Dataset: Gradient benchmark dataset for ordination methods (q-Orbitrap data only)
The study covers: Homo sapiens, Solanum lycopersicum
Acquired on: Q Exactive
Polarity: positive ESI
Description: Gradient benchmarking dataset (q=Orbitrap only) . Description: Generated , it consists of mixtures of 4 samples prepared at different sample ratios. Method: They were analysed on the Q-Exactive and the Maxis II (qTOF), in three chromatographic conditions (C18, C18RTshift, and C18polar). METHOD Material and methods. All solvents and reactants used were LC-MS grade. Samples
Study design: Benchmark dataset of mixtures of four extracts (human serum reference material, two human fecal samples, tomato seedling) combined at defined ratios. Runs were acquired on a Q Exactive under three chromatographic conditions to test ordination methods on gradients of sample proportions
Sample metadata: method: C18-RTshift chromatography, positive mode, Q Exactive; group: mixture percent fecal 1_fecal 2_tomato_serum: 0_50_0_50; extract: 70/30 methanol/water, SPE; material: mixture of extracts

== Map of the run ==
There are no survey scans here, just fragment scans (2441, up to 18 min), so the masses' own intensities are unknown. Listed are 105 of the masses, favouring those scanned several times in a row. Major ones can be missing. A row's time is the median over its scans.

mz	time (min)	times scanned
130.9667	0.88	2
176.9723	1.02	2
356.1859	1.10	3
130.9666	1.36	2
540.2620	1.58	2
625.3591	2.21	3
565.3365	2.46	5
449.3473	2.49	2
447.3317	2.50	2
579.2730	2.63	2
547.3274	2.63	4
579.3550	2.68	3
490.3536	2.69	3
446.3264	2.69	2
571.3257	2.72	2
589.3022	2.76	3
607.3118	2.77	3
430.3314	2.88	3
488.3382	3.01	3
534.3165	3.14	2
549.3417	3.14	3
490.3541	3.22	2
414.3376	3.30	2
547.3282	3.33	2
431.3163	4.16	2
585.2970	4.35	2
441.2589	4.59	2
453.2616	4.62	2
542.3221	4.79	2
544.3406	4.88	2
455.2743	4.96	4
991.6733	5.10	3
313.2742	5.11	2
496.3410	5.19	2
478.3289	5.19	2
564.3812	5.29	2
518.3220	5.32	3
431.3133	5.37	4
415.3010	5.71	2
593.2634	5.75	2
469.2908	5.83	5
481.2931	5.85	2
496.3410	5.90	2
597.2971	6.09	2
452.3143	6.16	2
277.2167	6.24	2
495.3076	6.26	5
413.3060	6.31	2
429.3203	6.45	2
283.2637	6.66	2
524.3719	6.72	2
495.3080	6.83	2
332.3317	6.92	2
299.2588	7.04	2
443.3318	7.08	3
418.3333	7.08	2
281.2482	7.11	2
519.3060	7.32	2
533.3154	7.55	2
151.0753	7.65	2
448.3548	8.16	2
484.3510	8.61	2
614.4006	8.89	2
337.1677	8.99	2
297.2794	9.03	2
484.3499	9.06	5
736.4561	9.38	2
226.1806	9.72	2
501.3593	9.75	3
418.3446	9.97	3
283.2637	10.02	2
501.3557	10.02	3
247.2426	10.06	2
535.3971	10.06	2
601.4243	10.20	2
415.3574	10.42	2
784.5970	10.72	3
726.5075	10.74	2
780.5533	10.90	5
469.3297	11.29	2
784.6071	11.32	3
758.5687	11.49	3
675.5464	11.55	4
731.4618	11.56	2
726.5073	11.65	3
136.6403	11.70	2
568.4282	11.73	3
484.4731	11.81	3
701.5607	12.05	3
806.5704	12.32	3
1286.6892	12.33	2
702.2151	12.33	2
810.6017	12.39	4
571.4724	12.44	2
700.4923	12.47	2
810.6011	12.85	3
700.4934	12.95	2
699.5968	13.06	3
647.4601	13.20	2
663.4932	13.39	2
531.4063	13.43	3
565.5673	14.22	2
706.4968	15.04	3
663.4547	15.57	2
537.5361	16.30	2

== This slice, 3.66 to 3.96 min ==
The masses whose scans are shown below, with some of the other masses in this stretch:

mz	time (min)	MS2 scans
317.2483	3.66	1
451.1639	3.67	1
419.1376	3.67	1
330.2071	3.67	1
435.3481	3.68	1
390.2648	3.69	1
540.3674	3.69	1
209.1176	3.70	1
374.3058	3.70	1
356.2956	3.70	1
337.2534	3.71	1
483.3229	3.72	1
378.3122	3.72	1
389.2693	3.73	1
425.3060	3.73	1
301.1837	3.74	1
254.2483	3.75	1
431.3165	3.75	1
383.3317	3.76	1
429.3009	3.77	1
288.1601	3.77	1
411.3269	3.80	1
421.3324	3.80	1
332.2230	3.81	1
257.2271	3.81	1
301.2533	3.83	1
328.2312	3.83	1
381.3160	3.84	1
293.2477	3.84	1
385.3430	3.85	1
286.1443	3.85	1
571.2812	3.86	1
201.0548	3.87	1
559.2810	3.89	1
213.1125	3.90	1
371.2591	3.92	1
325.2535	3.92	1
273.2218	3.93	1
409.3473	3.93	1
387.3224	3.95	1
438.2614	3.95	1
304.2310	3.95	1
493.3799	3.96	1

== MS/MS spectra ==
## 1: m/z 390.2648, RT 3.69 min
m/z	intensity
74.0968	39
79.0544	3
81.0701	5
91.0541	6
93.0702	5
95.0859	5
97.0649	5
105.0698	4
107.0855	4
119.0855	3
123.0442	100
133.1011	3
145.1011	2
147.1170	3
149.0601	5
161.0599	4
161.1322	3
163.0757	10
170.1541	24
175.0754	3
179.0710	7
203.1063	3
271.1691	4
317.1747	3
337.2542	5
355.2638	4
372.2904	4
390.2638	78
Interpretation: Composition C23H36NO4+; not identified further. (p = 0.97).
Peak formulas, by exact mass:
- 74.0968: C4H12N+
- 81.0701: C6H9+
- 91.0541: C7H7+
- 93.0702: C7H9+
- 95.0859: C7H11+
- 97.0649: C6H9O+
- 105.0698: C8H9+
- 123.0442: C7H7O2+
- 149.0601: C9H9O2+
- 163.0757: C10H11O2+
- 170.1541: C10H20NO+
- 179.0710: C10H11O3+
- 271.1691: C18H23O2+
- 390.2638: precursor

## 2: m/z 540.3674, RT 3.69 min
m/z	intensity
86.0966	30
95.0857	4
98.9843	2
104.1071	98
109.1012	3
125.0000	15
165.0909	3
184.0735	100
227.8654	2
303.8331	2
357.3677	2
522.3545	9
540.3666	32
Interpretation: Ion C26H55NO8P+, likely [M+H]+ of C26H54NO8P; structure open. (p = 0.94). Likely class: Glycerophospholipids.
Peak formulas, by exact mass:
- 86.0966: C5H12N+
- 104.1071: C5H14NO+
- 125.0000: C2H6O4P+
- 184.0735: C5H15NO4P+
- 522.3545: C26H53NO7P+
- 540.3666: precursor

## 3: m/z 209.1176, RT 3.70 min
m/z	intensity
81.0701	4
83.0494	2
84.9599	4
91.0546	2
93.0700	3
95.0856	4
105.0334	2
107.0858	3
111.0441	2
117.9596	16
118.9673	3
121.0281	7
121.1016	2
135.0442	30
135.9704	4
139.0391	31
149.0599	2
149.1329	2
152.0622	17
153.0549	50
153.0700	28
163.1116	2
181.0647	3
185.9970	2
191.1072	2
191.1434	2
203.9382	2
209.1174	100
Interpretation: Composition C12H17O3+; not identified further. (p = 1.00).
Peak formulas, by exact mass:
- 81.0701: C6H9+
- 93.0700: C7H9+
- 95.0856: C7H11+
- 105.0334: C7H5O+
- 107.0858: C8H11+
- 121.0281: C7H5O2+
- 135.0442: C8H7O2+
- 139.0391: C7H7O3+
- 149.0599: C9H9O2+
- 153.0549: C8H9O3+
- 209.1174: precursor

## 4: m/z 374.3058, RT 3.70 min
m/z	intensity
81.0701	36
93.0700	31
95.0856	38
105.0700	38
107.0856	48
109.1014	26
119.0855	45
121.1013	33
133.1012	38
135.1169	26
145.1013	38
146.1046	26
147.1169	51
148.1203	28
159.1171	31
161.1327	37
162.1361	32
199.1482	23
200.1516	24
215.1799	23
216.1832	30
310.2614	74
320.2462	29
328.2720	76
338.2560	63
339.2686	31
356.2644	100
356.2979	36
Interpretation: Mass differences fit H2O + NH3 to 339.2686. Small ions: 161.1327 C12H17+, 159.1171 C12H15+, 147.1169 C11H15+, 145.1013 C11H13+, 135.1169 C10H15+, 133.1012 C10H13+, 119.0855 C9H11+, 109.1014 C8H13+, 107.0856 C8H11+, 105.0700 C8H9+, 95.0856 C7H11+, 93.0700 C7H9+, 81.0701 C6H9+. No formula scored well. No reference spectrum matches.

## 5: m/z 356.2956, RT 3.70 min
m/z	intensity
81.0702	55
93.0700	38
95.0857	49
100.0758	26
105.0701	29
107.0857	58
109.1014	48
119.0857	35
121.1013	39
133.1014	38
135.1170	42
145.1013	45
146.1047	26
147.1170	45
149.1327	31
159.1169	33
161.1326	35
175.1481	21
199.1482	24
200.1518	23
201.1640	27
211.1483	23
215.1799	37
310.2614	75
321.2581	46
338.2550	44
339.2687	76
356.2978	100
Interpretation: Mass differences fit NH3 to 339.2687, H2O + NH3 to 321.2581. Small ions: 161.1326 C12H17+, 159.1169 C12H15+, 149.1327 C11H17+, 147.1170 C11H15+, 145.1013 C11H13+, 135.1170 C10H15+, 133.1014 C10H13+, 119.0857 C9H11+, 109.1014 C8H13+, 107.0857 C8H11+, 105.0701 C8H9+, 100.0758 C5H10NO+, 95.0857 C7H11+, 93.0700 C7H9+, 81.0702 C6H9+. No formula scored well. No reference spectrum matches.

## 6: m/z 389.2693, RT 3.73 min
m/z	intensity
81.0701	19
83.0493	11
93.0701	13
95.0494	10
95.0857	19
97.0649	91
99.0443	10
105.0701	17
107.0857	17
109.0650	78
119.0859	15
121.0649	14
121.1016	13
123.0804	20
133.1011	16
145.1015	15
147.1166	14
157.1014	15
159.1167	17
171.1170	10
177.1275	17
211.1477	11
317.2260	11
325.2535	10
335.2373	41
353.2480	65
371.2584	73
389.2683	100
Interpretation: Tentatively 12beta-Hydroxy-3-oxochol-4-en-24-oic Acid, CC(CCC(=O)O)C1CCC2C3CCC4=CC(=O)CCC4(C)C3CC(O)C12C or a related isomer (C24H36O4, [M+H]+). (p = 0.51). Likely class: Steroids and steroid derivatives.
Peak formulas, by exact mass:
- 81.0701: C6H9+
- 83.0493: C5H7O+
- 93.0701: C7H9+
- 95.0494: C6H7O+
- 95.0857: C7H11+
- 97.0649: C6H9O+
- 99.0443: C5H7O2+
- 105.0701: C8H9+
- 107.0857: C8H11+
- 109.0650: C7H9O+
- 119.0859: C9H11+
- 121.0649: C8H9O+
- 123.0804: C8H11O+
- 133.1011: C10H13+
- 145.1015: C11H13+
- 147.1166: C11H15+
- 157.1014: C12H13+
- 159.1167: C12H15+
- 171.1170: C13H15+
- 177.1275: C12H17O+
- 211.1477: C16H19+
- 317.2260: C24H29+
- 325.2535: C23H33O+
- 335.2373: C24H31O+
- 353.2480: C24H33O2+
- 371.2584: C24H35O3+
- 389.2683: precursor
Candidates for C24H36O4 [M+H]+, with the chance of each:
- 12beta-Hydroxy-3-oxochol-4-en-24-oic Acid, CC(CCC(=O)O)C1CCC2C3CCC4=CC(=O)CCC4(C)C3CC(O)C12C, p=34%
- 7alpha-hydroxy-3-oxochol-4-en-24-oate, CC(CCC(=O)O)C1CCC2C3C(O)CC4=CC(=O)CCC4(C)C3CCC12C, p=9%
- CC(CCC(=O)O)C1CCC2C3CCC4=CC(=O)CCC4(C)C3(O)CCC12C, p=6%
- 6beta-Hydroxy-3-oxochol-4-en-24-oic Acid, CC(CCC(=O)O)C1CCC2C3CC(O)C4=CC(=O)CCC4(C)C3CCC12C, p=6%
- other, p=45%

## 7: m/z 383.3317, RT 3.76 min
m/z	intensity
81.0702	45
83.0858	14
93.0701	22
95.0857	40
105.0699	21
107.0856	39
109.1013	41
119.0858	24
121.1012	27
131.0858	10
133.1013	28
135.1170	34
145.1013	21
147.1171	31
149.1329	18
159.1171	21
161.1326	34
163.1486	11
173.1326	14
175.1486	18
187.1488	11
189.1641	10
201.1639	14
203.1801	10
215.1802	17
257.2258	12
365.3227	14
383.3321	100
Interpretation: Composition C27H43O+; not identified further. (p = 1.00).
Peak formulas, by exact mass:
- 81.0702: C6H9+
- 83.0858: C6H11+
- 93.0701: C7H9+
- 95.0857: C7H11+
- 105.0699: C8H9+
- 107.0856: C8H11+
- 109.1013: C8H13+
- 119.0858: C9H11+
- 131.0858: C10H11+
- 133.1013: C10H13+
- 135.1170: C10H15+
- 145.1013: C11H13+
- 147.1171: C11H15+
- 149.1329: C11H17+
- 159.1171: C12H15+
- 161.1326: C12H17+
- 163.1486: C12H19+
- 173.1326: C13H17+
- 175.1486: C13H19+
- 187.1488: C14H19+
- 189.1641: C14H21+
- 201.1639: C15H21+
- 203.1801: C15H23+
- 215.1802: C16H23+
- 257.2258: C19H29+
- 383.3321: precursor

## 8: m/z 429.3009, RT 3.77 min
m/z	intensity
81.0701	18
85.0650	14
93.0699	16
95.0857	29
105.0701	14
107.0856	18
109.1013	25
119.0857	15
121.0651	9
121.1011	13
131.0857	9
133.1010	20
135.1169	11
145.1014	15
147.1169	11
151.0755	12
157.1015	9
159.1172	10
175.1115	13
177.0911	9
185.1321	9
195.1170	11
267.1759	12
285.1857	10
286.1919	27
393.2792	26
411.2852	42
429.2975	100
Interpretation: Mass differences fit 2 H2O to 393.2792. Small ions: 159.1172 C12H15+, 157.1015 C12H13+, 151.0755 C9H11O2+, 147.1169 C11H15+, 145.1014 C11H13+, 135.1169 C10H15+, 133.1010 C10H13+, 131.0857 C10H11+, 121.0651 C8H9O+, 119.0857 C9H11+, 109.1013 C8H13+, 107.0856 C8H11+, 105.0701 C8H9+, 95.0857 C7H11+, 93.0699 C7H9+, 85.0650 C5H9O+, 81.0701 C6H9+. No formula scored well. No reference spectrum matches.

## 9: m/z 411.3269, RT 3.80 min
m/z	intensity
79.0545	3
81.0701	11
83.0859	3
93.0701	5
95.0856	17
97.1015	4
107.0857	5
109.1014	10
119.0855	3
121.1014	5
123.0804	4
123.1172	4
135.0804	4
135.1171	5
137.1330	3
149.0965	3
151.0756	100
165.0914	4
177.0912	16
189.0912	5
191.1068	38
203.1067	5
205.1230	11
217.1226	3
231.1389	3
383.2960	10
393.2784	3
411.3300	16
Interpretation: Tentatively beta-Tocotrienol, CC(C)=CCCC(C)=CCCC(C)=CCCC1(C)CCc2c(C)c(O)cc(C)c2O1 or a related isomer (C28H42O2, [M+H]+). (p = 0.51).
Peak formulas, by exact mass:
- 81.0701: C6H9+
- 93.0701: C7H9+
- 95.0856: C7H11+
- 107.0857: C8H11+
- 109.1014: C8H13+
- 123.0804: C8H11O+
- 135.0804: C9H11O+
- 135.1171: C10H15+
- 151.0756: C9H11O2+
- 165.0914: C10H13O2+
- 177.0912: C11H13O2+
- 189.0912: C12H13O2+
- 191.1068: C12H15O2+
- 203.1067: C13H15O2+
- 205.1230: C13H17O2+
- 383.2960: C26H39O2+
- 411.3300: precursor
Candidates for C28H42O2 [M+H]+, with the chance of each:
- beta-Tocotrienol, CC(C)=CCCC(C)=CCCC(C)=CCCC1(C)CCc2c(C)c(O)cc(C)c2O1, p=24%
- gamma-Tocotrienol, CC(C)=CCCC(C)=CCCC(C)=CCCC1(C)CCc2cc(O)c(C)c(C)c2O1, p=22%
- CC(C)=CCCC(C)=CCCC(C)=CCCC1(C)CCc2c(cc(C)c(O)c2C)O1, p=10%
- CC(C)=CCCC(C)=CCCC(C)=CCCC1(C)CCc2cc(C)c(C)c(O)c2O1, p=7%
- CC(C)=CCCC(C)=CCCC(C)=CCCC1(C)COc2c(cc(O)c(C)c2C)C1, p=6%
- other, p=31%

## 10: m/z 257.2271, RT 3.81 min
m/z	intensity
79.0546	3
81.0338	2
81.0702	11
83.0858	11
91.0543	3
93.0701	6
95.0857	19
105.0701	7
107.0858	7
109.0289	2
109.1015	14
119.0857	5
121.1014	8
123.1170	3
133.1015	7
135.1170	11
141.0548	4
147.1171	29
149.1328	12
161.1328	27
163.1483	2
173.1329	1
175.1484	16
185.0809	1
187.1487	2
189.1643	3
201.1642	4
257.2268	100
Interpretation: Composition C19H29+; not identified further. (p = 1.00). Likely class: Steroids and steroid derivatives.
Peak formulas, by exact mass:
- 79.0546: C6H7+
- 81.0702: C6H9+
- 83.0858: C6H11+
- 91.0543: C7H7+
- 93.0701: C7H9+
- 95.0857: C7H11+
- 105.0701: C8H9+
- 107.0858: C8H11+
- 109.1015: C8H13+
- 119.0857: C9H11+
- 123.1170: C9H15+
- 133.1015: C10H13+
- 135.1170: C10H15+
- 147.1171: C11H15+
- 149.1328: C11H17+
- 161.1328: C12H17+
- 163.1483: C12H19+
- 173.1329: C13H17+
- 175.1484: C13H19+
- 187.1487: C14H19+
- 189.1643: C14H21+
- 201.1642: C15H21+
- 257.2268: precursor

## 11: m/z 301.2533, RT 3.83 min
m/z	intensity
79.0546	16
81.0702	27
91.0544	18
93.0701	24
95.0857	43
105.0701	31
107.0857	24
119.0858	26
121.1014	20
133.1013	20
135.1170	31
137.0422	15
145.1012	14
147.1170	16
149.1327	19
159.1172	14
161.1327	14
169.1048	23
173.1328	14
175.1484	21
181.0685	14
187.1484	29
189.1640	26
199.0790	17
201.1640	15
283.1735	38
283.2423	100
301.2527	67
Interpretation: Composition C21H33O+; not identified further. (p = 1.00).
Peak formulas, by exact mass:
- 79.0546: C6H7+
- 81.0702: C6H9+
- 91.0544: C7H7+
- 93.0701: C7H9+
- 95.0857: C7H11+
- 105.0701: C8H9+
- 107.0857: C8H11+
- 119.0858: C9H11+
- 133.1013: C10H13+
- 135.1170: C10H15+
- 145.1012: C11H13+
- 147.1170: C11H15+
- 149.1327: C11H17+
- 159.1172: C12H15+
- 161.1327: C12H17+
- 173.1328: C13H17+
- 175.1484: C13H19+
- 187.1484: C14H19+
- 189.1640: C14H21+
- 201.1640: C15H21+
- 283.2423: C21H31+
- 301.2527: precursor
Candidates for C21H32O [M+H]+, with the chance of each:
- Allylestrenol, C=CCC1(O)CCC2C3CCC4=CCCCC4C3CCC21C, p=22%
- C=CC1=CCC2C3CCC4CC(O)CCC4(C)C3CCC12C, p=8%
- other, p=70%

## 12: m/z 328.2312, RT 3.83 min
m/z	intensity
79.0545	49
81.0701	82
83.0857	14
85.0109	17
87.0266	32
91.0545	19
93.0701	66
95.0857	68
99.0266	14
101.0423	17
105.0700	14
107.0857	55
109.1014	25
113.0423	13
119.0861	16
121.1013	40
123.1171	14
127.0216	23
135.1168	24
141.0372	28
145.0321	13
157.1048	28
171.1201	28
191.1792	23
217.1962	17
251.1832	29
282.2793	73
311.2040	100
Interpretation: Composition C18H34NO2S+; not identified further. (p = 0.94).
Peak formulas, by exact mass:
- 79.0545: C6H7+
- 81.0701: C6H9+
- 83.0857: C6H11+
- 85.0109: C4H5S+
- 87.0266: C4H7S+
- 91.0545: C7H7+
- 93.0701: C7H9+
- 95.0857: C7H11+
- 99.0266: C5H7S+
- 101.0423: C5H9S+
- 105.0700: C8H9+
- 107.0857: C8H11+
- 109.1014: C8H13+
- 113.0423: C6H9S+
- 119.0861: C9H11+
- 123.1171: C9H15+
- 127.0216: C6H7OS+
- 135.1168: C10H15+
- 141.0372: C7H9OS+
- 145.0321: C6H9O2S+
- 157.1048: C9H17S+
- 171.1201: C10H19S+
- 191.1792: C14H23+
- 217.1962: C16H25+
- 251.1832: C16H27S+
- 311.2040: C18H31O2S+

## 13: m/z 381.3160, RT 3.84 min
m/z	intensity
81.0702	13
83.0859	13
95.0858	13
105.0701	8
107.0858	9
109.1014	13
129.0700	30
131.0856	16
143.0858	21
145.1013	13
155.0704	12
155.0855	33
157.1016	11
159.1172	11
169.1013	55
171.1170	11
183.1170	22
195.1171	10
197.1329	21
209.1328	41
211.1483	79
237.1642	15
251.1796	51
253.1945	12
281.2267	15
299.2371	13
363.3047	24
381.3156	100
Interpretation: Composition C27H41O+; not identified further. (p = 1.00). Likely class: Steroids and steroid derivatives.
Peak formulas, by exact mass:
- 81.0702: C6H9+
- 83.0859: C6H11+
- 95.0858: C7H11+
- 105.0701: C8H9+
- 107.0858: C8H11+
- 109.1014: C8H13+
- 129.0700: C10H9+
- 131.0856: C10H11+
- 143.0858: C11H11+
- 145.1013: C11H13+
- 155.0855: C12H11+
- 157.1016: C12H13+
- 159.1172: C12H15+
- 169.1013: C13H13+
- 171.1170: C13H15+
- 183.1170: C14H15+
- 195.1171: C15H15+
- 197.1329: C15H17+
- 209.1328: C16H17+
- 211.1483: C16H19+
- 237.1642: C18H21+
- 251.1796: C19H23+
- 253.1945: C19H25+
- 281.2267: C21H29+
- 299.2371: C21H31O+
- 363.3047: C27H39+
- 381.3156: precursor

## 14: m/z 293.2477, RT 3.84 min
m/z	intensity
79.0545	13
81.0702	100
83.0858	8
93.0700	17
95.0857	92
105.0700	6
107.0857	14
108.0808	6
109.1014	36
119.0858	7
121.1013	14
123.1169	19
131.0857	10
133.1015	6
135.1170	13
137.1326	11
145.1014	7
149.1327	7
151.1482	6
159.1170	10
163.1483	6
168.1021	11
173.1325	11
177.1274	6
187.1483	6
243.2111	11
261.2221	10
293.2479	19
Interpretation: Ion C19H33O2+, likely [M+H]+ of C19H32O2; structure open. (p = 0.93). Likely class: Fatty Acyls.
Peak formulas, by exact mass:
- 79.0545: C6H7+
- 81.0702: C6H9+
- 83.0858: C6H11+
- 93.0700: C7H9+
- 95.0857: C7H11+
- 105.0700: C8H9+
- 107.0857: C8H11+
- 109.1014: C8H13+
- 119.0858: C9H11+
- 123.1169: C9H15+
- 131.0857: C10H11+
- 133.1015: C10H13+
- 135.1170: C10H15+
- 137.1326: C10H17+
- 145.1014: C11H13+
- 149.1327: C11H17+
- 151.1482: C11H19+
- 159.1170: C12H15+
- 163.1483: C12H19+
- 177.1274: C12H17O+
- 243.2111: C18H27+
- 261.2221: C18H29O+
- 293.2479: precursor

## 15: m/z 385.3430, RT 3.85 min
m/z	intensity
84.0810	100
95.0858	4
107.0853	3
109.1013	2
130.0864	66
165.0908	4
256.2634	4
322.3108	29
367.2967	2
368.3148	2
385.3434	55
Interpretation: Ion C22H45N2O3+, likely [M+H]+ of C22H44N2O3; structure open. (p = 0.95). Likely class: Carboxylic acids and derivatives.
Peak formulas, by exact mass:
- 84.0810: C5H10N+
- 130.0864: C6H12NO2+
- 322.3108: C21H40NO+
- 385.3434: precursor
Candidates for C22H44N2O3 [M+H]+, with the chance of each:
- 2-amino-6-(hexadecanoylamino)hexanoic acid, CCCCCCCCCCCCCCCC(=O)NCCCCC(N)C(=O)O, p=18%
- Lys-C16:0, CCCCCCCCCCCCCCCC(=O)NC(CCCCN)C(=O)O, p=12%
- other, p=70%

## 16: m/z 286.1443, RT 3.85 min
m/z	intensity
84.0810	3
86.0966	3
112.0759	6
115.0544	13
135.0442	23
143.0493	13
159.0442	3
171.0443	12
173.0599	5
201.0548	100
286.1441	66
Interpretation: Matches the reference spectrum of Piperine. Formula C17H19NO3, ion [M+H]+, structure O=C(C=CC=Cc1ccc2c(c1)OCO2)N1CCCCC1.
Peak formulas, by exact mass:
- 84.0810: C5H10N+ tetrahydropyridinium (piperidine type)
- 86.0966: C5H12N+ (*N1CCCCC1)
- 112.0759: C6H10NO+ (*C(=O)N1CCCCC1)
- 115.0544: C9H7+
- 135.0442: C8H7O2+
- 143.0493: C10H7O+
- 159.0442: C10H7O2+
- 171.0443: C11H7O2+
- 173.0599: C11H9O2+ (*C=CC=Cc1ccc2c(c1)OCO2)
- 201.0548: C12H9O3+ (*C(=O)C=CC=Cc1ccc2c(c1)OCO2)
- 286.1441: precursor

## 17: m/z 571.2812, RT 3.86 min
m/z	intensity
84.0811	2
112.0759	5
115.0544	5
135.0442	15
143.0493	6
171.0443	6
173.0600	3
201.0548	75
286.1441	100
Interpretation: Elutes with scan 16, and together they fit one molecule, C17H19NO3, as [M+H]+ there and [2M+H]+ here. That would make the ion C34H39N2O6+.
Peak formulas, by exact mass:
- 112.0759: C6H10NO+
- 115.0544: C9H7+
- 135.0442: C8H7O2+
- 143.0493: C10H7O+
- 171.0443: C11H7O2+
- 201.0548: C12H9O3+
- 286.1441: C17H20NO3+

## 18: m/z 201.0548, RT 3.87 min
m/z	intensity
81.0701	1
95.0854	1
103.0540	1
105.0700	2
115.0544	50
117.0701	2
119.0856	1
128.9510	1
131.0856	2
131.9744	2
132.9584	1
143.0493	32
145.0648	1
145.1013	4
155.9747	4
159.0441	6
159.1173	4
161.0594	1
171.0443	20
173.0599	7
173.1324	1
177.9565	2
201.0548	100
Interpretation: Composition C12H9O3+; not identified further. (p = 1.00).
Peak formulas, by exact mass:
- 115.0544: C9H7+
- 117.0701: C9H9+
- 143.0493: C10H7O+
- 159.0441: C10H7O2+
- 171.0443: C11H7O2+
- 173.0599: C11H9O2+
- 201.0548: precursor

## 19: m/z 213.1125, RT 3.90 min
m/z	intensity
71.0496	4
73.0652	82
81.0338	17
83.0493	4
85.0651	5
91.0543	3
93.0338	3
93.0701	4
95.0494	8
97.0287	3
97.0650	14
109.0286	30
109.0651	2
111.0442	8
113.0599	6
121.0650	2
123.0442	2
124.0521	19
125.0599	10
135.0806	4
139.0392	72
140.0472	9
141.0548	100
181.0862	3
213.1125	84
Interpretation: Composition C11H17O4+; not identified further. (p = 0.99).
Peak formulas, by exact mass:
- 73.0652: C4H9O+
- 81.0338: C5H5O+
- 85.0651: C5H9O+
- 93.0701: C7H9+
- 95.0494: C6H7O+
- 97.0650: C6H9O+
- 109.0286: C6H5O2+
- 111.0442: C6H7O2+
- 113.0599: C6H9O2+
- 124.0521: C7H8O2+•
- 125.0599: C7H9O2+
- 139.0392: C7H7O3+
- 141.0548: C7H9O3+
- 213.1125: precursor

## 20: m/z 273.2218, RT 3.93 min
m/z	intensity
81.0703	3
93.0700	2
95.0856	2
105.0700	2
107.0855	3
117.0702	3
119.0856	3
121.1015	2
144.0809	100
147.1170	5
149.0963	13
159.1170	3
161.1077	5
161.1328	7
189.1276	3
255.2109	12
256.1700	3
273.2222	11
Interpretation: Composition C19H29O+; not identified further. Much of the strong signal is not assigned to this ion.

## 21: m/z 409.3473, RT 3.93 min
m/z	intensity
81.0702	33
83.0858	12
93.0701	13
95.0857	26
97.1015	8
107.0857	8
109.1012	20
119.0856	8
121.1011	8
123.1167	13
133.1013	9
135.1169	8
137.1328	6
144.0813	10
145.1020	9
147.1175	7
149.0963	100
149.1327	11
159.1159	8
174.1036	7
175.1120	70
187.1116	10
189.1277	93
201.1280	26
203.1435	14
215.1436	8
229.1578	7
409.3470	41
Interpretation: Ion C29H45O+, likely [M+H]+ of C29H44O; structure open. (p = 0.75).
Peak formulas, by exact mass:
- 81.0702: C6H9+
- 83.0858: C6H11+
- 93.0701: C7H9+
- 95.0857: C7H11+
- 97.1015: C7H13+
- 107.0857: C8H11+
- 109.1012: C8H13+
- 119.0856: C9H11+
- 123.1167: C9H15+
- 133.1013: C10H13+
- 135.1169: C10H15+
- 137.1328: C10H17+
- 145.1020: C11H13+
- 147.1175: C11H15+
- 149.0963: C10H13O+
- 149.1327: C11H17+
- 175.1120: C12H15O+
- 187.1116: C13H15O+
- 189.1277: C13H17O+
- 201.1280: C14H17O+
- 203.1435: C14H19O+
- 215.1436: C15H19O+
- 409.3470: precursor
Candidates for C29H44O [M+H]+, with the chance of each:
- CC(C)=CCCC(C)=CCCC(C)=CCCC1(C)CCc2cc(C)c(C)c(C)c2O1, p=5%
- CC(C)=CCCC(C)=CCCC(C)=CCCC1(C)CCc2c(C)c(C)cc(C)c2O1, p=5%
- CC(C)=CCCC(C)=CCCC(C)=CCCC1(C)CCc2c(cc(C)c(C)c2C)O1, p=4%
- CC(C)=CCCCC(C)=CCCC(C)=CCCC1(C)CCc2ccc(C)c(C)c2O1, p=3%
- other, p=83%

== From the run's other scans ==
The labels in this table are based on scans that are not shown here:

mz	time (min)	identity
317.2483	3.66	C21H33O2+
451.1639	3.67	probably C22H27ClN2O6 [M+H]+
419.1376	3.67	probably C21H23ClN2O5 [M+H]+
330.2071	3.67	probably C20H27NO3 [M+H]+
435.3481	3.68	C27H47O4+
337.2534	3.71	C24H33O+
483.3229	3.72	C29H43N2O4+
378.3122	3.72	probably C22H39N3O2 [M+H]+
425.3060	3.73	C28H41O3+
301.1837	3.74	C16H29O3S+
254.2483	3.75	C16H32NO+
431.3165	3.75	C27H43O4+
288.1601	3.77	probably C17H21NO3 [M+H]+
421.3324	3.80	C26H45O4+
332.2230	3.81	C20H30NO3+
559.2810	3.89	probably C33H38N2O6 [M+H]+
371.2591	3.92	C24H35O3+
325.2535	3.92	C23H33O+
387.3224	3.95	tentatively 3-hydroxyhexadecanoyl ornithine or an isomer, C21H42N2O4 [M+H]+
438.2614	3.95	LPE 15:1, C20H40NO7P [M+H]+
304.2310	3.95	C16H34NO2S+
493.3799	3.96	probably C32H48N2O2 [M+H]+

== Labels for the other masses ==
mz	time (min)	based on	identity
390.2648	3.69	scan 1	C23H36NO4+
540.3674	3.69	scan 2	probably C26H54NO8P [M+H]+
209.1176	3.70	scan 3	C12H17O3+
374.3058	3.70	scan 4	unassigned
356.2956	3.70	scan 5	unassigned
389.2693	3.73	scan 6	tentatively 12beta-Hydroxy-3-oxochol-4-en-24-oic Acid or an isomer, C24H36O4 [M+H]+
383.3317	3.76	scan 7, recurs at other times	C27H43O+ (perhaps background, or a peak's tail)
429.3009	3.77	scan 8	unassigned
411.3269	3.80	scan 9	tentatively beta-Tocotrienol or an isomer, C28H42O2 [M+H]+
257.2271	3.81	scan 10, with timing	probably [M+H-2H2O]+ of the molecule that gives 293.2477 (C19H32O2)
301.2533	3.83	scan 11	C21H33O+
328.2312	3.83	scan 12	C18H34NO2S+
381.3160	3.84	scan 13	C27H41O+
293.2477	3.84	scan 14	probably C19H32O2 [M+H]+
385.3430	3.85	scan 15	probably C22H44N2O3 [M+H]+
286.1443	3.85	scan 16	putatively Piperine, C17H19NO3 [M+H]+
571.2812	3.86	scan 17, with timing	probably [2M+H]+ of the molecule that gives 286.1443 (putatively Piperine)
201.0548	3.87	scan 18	C12H9O3+
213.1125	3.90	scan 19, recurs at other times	C11H17O4+ (perhaps background, or a peak's tail)
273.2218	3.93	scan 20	probably C19H29O+ (the spectrum may be mixed)
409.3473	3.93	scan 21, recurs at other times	probably C29H44O [M+H]+ (perhaps background, or a peak's tail)

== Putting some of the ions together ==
- At 3.84 min, 2 masses probably come from one molecule, C19H32O2: 293.2477 [M+H]+ and 257.2271 [M+H-2H2O]+.
- At 3.85 min, 2 masses probably come from one molecule, putatively Piperine (C17H19NO3): 286.1443 [M+H]+ and 571.2812 [2M+H]+.